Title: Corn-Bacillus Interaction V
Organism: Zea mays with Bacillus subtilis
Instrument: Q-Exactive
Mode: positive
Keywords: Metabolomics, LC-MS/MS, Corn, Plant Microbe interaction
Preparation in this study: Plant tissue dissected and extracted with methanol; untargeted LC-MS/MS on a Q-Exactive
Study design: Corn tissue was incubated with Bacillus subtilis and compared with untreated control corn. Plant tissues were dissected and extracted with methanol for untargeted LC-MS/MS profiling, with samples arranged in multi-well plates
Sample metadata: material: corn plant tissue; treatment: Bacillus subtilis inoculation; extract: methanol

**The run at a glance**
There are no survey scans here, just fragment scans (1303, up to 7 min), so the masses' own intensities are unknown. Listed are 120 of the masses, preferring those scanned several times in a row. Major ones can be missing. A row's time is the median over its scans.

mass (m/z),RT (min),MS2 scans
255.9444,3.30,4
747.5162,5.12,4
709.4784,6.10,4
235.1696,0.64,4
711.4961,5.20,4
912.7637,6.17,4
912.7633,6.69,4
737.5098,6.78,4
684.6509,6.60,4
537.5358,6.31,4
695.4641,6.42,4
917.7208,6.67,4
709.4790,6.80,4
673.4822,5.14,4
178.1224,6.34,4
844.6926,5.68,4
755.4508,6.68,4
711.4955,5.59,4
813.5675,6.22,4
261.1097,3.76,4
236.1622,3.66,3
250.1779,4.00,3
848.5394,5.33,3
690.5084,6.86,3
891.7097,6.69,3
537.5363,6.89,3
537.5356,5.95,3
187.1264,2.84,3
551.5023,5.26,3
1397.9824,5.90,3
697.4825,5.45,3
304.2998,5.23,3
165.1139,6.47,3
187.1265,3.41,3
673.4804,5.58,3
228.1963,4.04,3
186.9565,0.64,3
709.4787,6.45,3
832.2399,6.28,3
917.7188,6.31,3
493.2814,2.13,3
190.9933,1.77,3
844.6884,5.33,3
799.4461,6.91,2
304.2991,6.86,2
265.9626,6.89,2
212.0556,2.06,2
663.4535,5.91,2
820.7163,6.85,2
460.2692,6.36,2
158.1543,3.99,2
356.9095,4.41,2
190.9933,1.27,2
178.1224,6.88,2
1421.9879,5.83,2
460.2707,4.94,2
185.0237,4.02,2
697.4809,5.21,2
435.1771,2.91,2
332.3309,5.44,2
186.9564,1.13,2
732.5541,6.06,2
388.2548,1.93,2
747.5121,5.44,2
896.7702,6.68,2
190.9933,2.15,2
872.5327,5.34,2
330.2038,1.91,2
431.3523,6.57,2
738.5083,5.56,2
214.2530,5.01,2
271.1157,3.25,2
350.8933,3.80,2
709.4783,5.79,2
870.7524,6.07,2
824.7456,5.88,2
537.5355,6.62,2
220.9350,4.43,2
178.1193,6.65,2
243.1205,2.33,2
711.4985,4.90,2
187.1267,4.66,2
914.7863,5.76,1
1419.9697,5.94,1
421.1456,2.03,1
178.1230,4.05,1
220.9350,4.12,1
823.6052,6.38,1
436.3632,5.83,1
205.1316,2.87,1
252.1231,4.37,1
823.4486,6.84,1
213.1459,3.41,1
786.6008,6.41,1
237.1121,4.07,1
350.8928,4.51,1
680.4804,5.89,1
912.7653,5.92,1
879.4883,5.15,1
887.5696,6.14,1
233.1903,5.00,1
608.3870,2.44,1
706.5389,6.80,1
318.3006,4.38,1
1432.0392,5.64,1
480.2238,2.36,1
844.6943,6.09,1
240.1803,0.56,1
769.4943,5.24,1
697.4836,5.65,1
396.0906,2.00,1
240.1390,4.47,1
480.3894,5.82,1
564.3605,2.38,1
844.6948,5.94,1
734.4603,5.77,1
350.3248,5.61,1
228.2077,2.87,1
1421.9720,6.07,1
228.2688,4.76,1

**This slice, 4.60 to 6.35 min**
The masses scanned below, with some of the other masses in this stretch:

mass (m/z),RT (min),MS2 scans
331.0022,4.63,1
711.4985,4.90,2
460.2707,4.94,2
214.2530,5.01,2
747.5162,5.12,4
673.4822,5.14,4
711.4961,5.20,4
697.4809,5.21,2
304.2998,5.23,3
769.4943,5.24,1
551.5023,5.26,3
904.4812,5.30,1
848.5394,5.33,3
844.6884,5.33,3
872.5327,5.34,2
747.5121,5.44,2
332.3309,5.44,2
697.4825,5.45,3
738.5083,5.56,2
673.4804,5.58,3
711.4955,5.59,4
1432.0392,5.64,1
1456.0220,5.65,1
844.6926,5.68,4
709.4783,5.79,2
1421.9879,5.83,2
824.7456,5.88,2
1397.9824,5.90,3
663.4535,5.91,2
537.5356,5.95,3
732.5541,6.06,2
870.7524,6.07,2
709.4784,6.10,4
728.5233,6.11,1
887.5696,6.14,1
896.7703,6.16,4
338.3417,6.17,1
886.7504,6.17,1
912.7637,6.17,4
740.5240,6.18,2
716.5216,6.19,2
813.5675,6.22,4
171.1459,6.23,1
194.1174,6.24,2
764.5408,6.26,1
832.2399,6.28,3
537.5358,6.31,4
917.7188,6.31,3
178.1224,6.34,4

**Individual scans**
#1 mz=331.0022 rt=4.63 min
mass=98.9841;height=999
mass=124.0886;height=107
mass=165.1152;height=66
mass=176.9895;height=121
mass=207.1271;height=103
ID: Likely inorganic or metal-containing ion.

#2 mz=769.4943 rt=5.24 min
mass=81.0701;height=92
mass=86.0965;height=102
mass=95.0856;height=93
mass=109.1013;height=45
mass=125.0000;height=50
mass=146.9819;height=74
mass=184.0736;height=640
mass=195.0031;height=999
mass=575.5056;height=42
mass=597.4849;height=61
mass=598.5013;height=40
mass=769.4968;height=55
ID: Small ions: 95.0856 C7H11+, 86.0965 C5H12N+, 81.0701 C6H9+. Formula: undetermined. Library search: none.

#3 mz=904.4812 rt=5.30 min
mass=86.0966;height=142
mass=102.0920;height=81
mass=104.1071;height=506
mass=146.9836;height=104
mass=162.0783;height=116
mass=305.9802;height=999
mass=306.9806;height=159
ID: Small ions: 104.1071 C5H14NO+, 102.0920 C5H12NO+, 86.0966 C5H12N+. Often a marker: 104.1071 (choline); isomers are possible. Formula: undetermined. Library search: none.

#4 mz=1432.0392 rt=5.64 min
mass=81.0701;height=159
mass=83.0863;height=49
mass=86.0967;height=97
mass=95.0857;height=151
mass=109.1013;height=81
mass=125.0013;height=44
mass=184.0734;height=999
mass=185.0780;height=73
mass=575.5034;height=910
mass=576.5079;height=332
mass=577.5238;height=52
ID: Probably PE 34:2, C39H74NO8P, as [2M+H]+. This ion alone may not settle the call.
Peak formulas, by exact mass:
  184.0734: C5H15NO4P+
  109.1013: C8H13+
  95.0857: C7H11+
  86.0967: C5H12N+
  83.0863: C6H11+
  81.0701: C6H9+

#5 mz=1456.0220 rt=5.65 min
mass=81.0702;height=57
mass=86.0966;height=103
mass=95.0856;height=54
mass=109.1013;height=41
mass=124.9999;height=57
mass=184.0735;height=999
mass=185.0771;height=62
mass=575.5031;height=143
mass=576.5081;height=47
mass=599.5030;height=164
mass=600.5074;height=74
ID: Small ions: 95.0856 C7H11+, 86.0966 C5H12N+, 81.0702 C6H9+. Formula: undetermined. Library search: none.

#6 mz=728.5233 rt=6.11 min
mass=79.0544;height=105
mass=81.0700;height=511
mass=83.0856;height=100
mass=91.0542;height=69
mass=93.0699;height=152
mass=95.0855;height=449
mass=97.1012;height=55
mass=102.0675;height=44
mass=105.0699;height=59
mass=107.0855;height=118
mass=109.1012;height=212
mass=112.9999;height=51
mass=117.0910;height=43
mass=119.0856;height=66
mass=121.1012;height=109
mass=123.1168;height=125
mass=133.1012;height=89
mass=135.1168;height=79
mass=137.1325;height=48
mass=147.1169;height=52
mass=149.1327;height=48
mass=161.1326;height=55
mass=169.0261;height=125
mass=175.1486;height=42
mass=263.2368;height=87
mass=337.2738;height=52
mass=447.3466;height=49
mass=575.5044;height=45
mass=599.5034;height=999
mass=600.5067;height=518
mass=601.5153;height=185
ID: [M+NH4]+ of C40H71O8P; probably CCCCCC=CCC=CCCCCCCCC(=O)OCC(COP(=O)(O)OC)OC(=O)CCCCCCCC=CCC=CCCCCC or a near isomer.
Peak formulas, by exact mass:
  599.5034: C39H67O4+
  575.5044: C37H67O4+
  447.3466: C28H47O4+
  337.2738: C21H37O3+
  263.2368: C18H31O+
  175.1486: C13H19+
  169.0261: C4H10O5P+
  161.1326: C12H17+
  149.1327: C11H17+
  147.1169: C11H15+
  137.1325: C10H17+
  135.1168: C10H15+
  133.1012: C10H13+
  123.1168: C9H15+
  121.1012: C9H13+
  119.0856: C9H11+
  117.0910: C6H13O2+
  112.9999: CH6O4P+
  109.1012: C8H13+
  107.0855: C8H11+
  105.0699: C8H9+
  97.1012: C7H13+
  95.0855: C7H11+
  93.0699: C7H9+
  91.0542: C7H7+
  83.0856: C6H11+
  81.0700: C6H9+
  79.0544: C6H7+

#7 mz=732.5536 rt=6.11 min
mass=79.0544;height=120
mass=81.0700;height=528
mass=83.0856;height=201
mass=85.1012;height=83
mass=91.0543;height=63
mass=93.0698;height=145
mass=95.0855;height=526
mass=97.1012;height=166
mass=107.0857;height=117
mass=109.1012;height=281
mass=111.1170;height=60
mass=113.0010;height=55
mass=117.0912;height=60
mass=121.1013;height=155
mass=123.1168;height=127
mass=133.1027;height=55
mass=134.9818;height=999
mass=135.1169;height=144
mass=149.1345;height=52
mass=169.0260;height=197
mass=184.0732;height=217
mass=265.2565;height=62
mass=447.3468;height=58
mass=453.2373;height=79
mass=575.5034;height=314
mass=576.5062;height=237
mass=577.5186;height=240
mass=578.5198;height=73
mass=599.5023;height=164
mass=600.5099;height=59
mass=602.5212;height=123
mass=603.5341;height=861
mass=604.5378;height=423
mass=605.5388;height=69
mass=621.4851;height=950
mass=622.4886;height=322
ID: Best ion formula, uncertain: C40H79NO8P+.
Peak formulas, by exact mass:
  621.4851: C34H70O7P+
  603.5341: C39H71O4+
  600.5099: C35H71NO4P+
  599.5023: C39H67O4+
  577.5186: C37H69O4+
  575.5034: C37H67O4+
  184.0732: C5H15NO4P+
  169.0260: C4H10O5P+
  135.1169: C10H15+
  123.1168: C9H15+
  121.1013: C9H13+
  117.0912: C6H13O2+
  111.1170: C8H15+
  109.1012: C8H13+
  107.0857: C8H11+
  97.1012: C7H13+
  95.0855: C7H11+
  93.0698: C7H9+
  91.0543: C7H7+
  85.1012: C6H13+
  83.0856: C6H11+
  81.0700: C6H9+
  79.0544: C6H7+

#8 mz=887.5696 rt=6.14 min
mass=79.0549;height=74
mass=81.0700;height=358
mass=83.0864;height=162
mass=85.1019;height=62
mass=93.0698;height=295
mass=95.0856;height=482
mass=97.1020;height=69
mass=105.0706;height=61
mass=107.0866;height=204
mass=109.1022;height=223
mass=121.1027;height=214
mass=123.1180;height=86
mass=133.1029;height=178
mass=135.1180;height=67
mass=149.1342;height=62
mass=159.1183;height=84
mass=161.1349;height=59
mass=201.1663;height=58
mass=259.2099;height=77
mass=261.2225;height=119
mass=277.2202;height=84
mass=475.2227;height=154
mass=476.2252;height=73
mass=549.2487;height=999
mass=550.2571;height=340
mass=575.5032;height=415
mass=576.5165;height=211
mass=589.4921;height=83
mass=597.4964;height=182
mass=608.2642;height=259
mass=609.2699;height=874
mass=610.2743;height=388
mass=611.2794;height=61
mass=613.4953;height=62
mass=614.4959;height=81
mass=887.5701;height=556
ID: Best ion formula, uncertain: C55H75N4O6+. This scan alone may not settle the call.
Peak formulas, by exact mass:
  887.5701: C55H75N4O6+ precursor
  614.4959: C42H64NO2+
  609.2699: C35H37N4O6+
  608.2642: C35H36N4O6+•
  576.5165: C40H66NO+
  550.2571: C35H36NO5+
  549.2487: C33H33N4O4+
  475.2227: C28H31N2O5+
  261.2225: C18H29O+
  109.1022: C8H13+
  107.0866: C8H11+
  105.0706: C8H9+
  97.1020: C7H13+
  95.0856: C7H11+
  93.0698: C7H9+
  85.1019: C6H13+
  83.0864: C6H11+
  81.0700: C6H9+
  79.0549: C6H7+
Chance of each structure for C55H74N4O6 [M+H]+:
  0.15 Bacteriochlorophyll B, CC=C1c2cc3[nH]c4c(c3C)C(=O)C(C(=O)OC)c4c3nc(cc4[nH]c(cc(n2)C1C)c(C(C)=O)c4C)C(C)C3CCC(=O)OCC=C(C)CCCC(C)CCCC(C)CCCC(C)C
  0.04 C=Cc1c2[nH]c(c1C)C=C1NC(=C3c4[nH]c(c(C)c4C(=O)C3C(=O)OC)C=c3[nH]c(c(C=O)c3CC)=C2)C(CCC(=O)OCC=C(C)CCCC(C)CCCC(C)CCCC(C)C)C1C
  0.03 C=Cc1c(=CO)c2cc3nc(c4c5nc(cc6[nH]c(cc1[nH]2)c(C)c6CC)=C(C)C5=C(O)C4C(=O)OC)C(CCC(=O)OCC=C(C)CCCC(C)CCCC(C)CCCC(C)C)C3C
  0.78 not listed

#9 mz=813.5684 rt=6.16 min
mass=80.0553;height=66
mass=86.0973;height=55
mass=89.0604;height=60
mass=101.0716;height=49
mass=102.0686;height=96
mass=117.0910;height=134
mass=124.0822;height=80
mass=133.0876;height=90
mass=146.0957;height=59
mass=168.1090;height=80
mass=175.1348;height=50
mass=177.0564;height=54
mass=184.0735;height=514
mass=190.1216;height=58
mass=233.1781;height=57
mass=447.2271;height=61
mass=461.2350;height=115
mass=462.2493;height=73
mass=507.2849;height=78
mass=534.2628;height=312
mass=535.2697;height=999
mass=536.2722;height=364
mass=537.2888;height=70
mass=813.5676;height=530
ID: Small ions: 146.0957 C10H12N+, 89.0604 C4H9O2+, 86.0973 C5H12N+. Formula: undetermined. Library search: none.

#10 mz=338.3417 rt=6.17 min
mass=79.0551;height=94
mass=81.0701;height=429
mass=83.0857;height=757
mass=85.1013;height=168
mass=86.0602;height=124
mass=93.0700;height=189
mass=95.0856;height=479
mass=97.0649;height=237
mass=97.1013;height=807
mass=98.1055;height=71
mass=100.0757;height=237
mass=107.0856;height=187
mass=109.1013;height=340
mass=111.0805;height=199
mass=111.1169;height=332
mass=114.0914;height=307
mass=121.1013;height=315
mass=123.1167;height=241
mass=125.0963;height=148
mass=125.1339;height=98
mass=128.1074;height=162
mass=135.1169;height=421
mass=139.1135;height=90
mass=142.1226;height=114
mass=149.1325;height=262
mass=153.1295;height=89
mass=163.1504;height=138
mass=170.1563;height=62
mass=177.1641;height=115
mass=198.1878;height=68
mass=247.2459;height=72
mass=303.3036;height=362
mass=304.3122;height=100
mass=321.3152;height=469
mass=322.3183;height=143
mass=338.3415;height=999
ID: Likely formula C22H43NO ([M+H]+, ion C22H44NO+). Likely class: Fatty Acyls.
Peak formulas, by exact mass:
  338.3415: C22H44NO+ precursor
  321.3152: C22H41O+ (NH3 lost)
  303.3036: C22H39+ (H2O + NH3 lost)
  177.1641: C13H21+
  149.1325: C11H17+
  142.1226: C8H16NO+
  135.1169: C10H15+
  128.1074: C7H14NO+
  125.0963: C8H13O+
  123.1167: C9H15+
  121.1013: C9H13+
  114.0914: C6H12NO+
  111.1169: C8H15+
  111.0805: C7H11O+
  109.1013: C8H13+
  107.0856: C8H11+
  100.0757: C5H10NO+
  97.1013: C7H13+
  97.0649: C6H9O+
  95.0856: C7H11+
  93.0700: C7H9+
  86.0602: C4H8NO+
  85.1013: C6H13+
  83.0857: C6H11+
  81.0701: C6H9+
  79.0551: C6H7+

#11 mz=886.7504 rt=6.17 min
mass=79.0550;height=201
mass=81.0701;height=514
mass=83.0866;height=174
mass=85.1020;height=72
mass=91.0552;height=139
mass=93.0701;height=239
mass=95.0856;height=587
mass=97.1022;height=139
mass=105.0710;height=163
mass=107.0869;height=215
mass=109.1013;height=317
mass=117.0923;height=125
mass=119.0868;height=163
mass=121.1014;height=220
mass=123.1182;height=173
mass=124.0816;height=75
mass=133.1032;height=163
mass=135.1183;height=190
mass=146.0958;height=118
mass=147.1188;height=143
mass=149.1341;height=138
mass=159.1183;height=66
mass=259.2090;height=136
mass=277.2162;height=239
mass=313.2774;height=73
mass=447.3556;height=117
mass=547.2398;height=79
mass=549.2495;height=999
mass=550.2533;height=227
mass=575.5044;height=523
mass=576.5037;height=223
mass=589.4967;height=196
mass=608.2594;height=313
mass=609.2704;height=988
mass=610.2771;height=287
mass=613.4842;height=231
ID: Best ion formula, uncertain: C55H100NO7+. The call may need more than this one scan.

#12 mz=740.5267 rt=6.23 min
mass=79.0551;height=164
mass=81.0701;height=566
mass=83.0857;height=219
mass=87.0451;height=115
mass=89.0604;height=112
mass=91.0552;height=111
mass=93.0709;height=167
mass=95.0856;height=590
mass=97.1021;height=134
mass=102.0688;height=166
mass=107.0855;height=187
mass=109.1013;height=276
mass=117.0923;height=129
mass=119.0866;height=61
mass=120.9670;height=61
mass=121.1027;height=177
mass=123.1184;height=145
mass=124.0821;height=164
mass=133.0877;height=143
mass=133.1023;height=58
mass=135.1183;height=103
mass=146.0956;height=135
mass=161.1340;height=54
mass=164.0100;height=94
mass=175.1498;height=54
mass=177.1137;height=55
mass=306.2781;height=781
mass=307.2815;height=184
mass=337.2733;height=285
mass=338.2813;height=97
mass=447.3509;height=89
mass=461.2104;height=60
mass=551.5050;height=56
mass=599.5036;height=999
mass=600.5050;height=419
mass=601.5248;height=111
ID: phosphatidylethanolamine; PE 36:4; C41H74NO8P; [M+H]+.
Peak formulas, by exact mass:
  599.5036: C39H67O4+
  551.5050: C35H67O4+
  338.2813: C17H41NO3P+
  337.2733: C21H37O3+
  306.2781: C20H36NO+
  164.0100: C4H7NO4P+
  133.1023: C10H13+
  119.0866: C9H11+
  109.1013: C8H13+
  107.0855: C8H11+
  97.1021: C7H13+
  95.0856: C7H11+
  93.0709: C7H9+
  91.0552: C7H7+
  87.0451: C4H7O2+
  83.0857: C6H11+
  81.0701: C6H9+
  79.0551: C6H7+

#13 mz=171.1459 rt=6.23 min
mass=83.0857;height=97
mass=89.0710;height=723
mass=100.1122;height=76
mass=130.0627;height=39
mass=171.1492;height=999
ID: Formula: undetermined. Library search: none.

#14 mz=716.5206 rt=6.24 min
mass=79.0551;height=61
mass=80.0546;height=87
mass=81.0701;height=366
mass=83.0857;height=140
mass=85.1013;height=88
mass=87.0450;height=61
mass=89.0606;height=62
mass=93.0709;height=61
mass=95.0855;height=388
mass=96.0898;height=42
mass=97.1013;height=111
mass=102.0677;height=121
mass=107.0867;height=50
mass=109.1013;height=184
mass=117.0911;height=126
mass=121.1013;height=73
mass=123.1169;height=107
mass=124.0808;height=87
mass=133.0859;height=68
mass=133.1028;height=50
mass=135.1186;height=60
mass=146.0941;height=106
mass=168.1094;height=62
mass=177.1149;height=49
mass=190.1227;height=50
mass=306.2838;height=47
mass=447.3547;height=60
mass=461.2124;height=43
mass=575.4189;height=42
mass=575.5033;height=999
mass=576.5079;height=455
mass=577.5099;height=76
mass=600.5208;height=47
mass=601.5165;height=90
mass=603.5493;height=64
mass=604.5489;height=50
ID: Fragments are those of a phosphatidylethanolamine. Mass fits PE 34:2, C39H74NO8P, as [M+H]+. Only the total of carbons and double bonds is known.
Peak formulas, by exact mass:
  575.5033: C37H67O4+
  190.1227: C12H16NO+
  123.1169: C9H15+
  121.1013: C9H13+
  117.0911: C6H13O2+
  109.1013: C8H13+
  97.1013: C7H13+
  95.0855: C7H11+
  93.0709: C7H9+
  87.0450: C4H7O2+
  85.1013: C6H13+
  83.0857: C6H11+
  81.0701: C6H9+
  79.0551: C6H7+

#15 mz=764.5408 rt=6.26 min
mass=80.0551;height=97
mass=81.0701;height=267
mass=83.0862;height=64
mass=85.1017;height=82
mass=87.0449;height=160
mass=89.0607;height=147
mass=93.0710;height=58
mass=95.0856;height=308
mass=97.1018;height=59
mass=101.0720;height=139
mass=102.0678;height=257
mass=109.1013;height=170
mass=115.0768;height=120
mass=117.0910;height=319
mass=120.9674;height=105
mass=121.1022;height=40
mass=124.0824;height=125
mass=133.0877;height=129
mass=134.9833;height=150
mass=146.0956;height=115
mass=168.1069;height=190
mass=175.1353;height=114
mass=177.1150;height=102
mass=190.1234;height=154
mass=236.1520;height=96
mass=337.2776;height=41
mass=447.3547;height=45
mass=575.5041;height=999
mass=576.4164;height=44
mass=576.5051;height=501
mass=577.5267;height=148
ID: Lipid: PG 34:2 (C40H75O10P, [M+NH4]+).
Peak formulas, by exact mass:
  575.5041: C37H67O4+
  190.1234: C12H16NO+
  175.1353: C12H17N+•
  146.0956: C10H12N+
  121.1022: C9H13+
  117.0910: C6H13O2+
  109.1013: C8H13+
  97.1018: C7H13+
  95.0856: C7H11+
  87.0449: C4H7O2+
  85.1017: C6H13+
  83.0862: C6H11+
  81.0701: C6H9+

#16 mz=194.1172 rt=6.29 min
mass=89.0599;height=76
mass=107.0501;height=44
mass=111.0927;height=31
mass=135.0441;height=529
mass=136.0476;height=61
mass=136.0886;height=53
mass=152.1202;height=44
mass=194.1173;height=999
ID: Composition C11H16NO2+; not identified further.
Peak formulas, by exact mass:
  194.1173: C11H16NO2+ precursor
  136.0886: C9H12O+•
  135.0441: C8H7O2+ (C3H9N lost)
  107.0501: C7H7O+ (C4H9NO lost)

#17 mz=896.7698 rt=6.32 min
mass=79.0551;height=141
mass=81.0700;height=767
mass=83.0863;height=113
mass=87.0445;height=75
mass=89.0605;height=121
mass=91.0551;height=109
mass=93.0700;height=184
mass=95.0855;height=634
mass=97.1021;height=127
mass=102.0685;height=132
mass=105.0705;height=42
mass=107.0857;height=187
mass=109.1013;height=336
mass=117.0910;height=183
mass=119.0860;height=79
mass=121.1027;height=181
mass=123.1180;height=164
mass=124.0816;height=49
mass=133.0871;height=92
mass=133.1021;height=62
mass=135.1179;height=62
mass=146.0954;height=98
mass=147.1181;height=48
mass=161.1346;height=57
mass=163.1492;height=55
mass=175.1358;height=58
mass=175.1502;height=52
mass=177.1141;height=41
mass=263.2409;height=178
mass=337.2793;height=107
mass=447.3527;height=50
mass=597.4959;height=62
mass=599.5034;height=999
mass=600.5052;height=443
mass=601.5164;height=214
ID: Lipid: TG 54:6 (C57H98O6, [M+NH4]+).
Peak formulas, by exact mass:
  601.5164: C39H69O4+
  599.5034: C39H67O4+
  163.1492: C12H19+
  135.1179: C10H15+
  133.1021: C10H13+
  119.0860: C9H11+
  117.0910: C6H13O2+
  109.1013: C8H13+
  107.0857: C8H11+
  105.0705: C8H9+
  97.1021: C7H13+
  95.0855: C7H11+
  93.0700: C7H9+
  91.0551: C7H7+
  87.0445: C4H7O2+
  83.0863: C6H11+
  81.0700: C6H9+
  79.0551: C6H7+

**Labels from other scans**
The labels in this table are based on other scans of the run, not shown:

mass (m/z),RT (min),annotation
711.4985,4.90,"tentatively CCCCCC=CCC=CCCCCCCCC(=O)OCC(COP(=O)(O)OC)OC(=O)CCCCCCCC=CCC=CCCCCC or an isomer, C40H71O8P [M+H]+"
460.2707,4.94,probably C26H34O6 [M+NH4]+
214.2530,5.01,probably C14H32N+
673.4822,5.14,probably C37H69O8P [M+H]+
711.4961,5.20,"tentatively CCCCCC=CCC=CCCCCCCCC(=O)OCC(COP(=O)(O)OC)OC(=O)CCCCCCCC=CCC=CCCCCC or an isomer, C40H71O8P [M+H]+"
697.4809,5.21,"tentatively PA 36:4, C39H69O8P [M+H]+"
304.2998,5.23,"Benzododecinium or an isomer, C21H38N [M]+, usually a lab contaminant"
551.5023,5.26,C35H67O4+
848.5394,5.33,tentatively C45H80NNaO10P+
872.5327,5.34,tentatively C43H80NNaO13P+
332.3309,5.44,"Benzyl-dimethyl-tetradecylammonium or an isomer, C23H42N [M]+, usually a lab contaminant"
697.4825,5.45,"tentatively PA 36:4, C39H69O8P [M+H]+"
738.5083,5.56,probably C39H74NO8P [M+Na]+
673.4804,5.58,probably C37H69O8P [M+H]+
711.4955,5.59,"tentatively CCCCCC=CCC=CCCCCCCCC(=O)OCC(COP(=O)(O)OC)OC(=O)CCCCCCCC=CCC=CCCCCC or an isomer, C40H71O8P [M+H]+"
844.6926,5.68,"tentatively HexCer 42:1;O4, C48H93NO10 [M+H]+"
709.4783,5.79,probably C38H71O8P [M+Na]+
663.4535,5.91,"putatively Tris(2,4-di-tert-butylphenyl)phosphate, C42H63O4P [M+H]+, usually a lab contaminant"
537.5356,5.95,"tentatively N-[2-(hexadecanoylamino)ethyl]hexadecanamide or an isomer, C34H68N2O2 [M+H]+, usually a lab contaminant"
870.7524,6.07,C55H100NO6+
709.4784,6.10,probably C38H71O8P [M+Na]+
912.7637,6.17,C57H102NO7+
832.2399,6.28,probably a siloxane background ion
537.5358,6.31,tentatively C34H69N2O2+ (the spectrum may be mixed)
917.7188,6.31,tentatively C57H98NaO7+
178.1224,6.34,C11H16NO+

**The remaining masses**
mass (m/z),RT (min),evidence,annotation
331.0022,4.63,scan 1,probably an inorganic or metal-containing ion
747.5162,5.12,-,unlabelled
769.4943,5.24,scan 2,unlabelled
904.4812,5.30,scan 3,unlabelled
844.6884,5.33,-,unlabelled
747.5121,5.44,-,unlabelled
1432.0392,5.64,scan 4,"likely PE 34:2, C39H74NO8P [2M+H]+"
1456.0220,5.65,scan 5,unlabelled
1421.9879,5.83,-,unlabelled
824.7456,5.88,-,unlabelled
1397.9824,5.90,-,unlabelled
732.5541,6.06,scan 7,tentatively C40H79NO8P+
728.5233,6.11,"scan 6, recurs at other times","likely CCCCCC=CCC=CCCCCCCCC(=O)OCC(COP(=O)(O)OC)OC(=O)CCCCCCCC=CCC=CCCCCC or an isomer, C40H71O8P [M+NH4]+ (perhaps background, or a peak's tail)"
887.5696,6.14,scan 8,tentatively C55H75N4O6+
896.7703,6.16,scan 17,"TG 54:6, C57H98O6 [M+NH4]+"
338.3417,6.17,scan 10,probably C22H43NO [M+H]+
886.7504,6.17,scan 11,tentatively C55H100NO7+
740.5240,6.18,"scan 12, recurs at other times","PE 36:4, C41H74NO8P [M+H]+ (perhaps background, or a peak's tail)"
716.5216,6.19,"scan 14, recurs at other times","PE 34:2, C39H74NO8P [M+H]+ (perhaps background, or a peak's tail)"
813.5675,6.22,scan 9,unlabelled
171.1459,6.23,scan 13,unlabelled
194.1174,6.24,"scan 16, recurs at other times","C11H16NO2+ (perhaps background, or a peak's tail)"
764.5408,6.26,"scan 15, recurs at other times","PG 34:2 or its isomer BMP, C40H75O10P [M+NH4]+ (perhaps background, or a peak's tail)"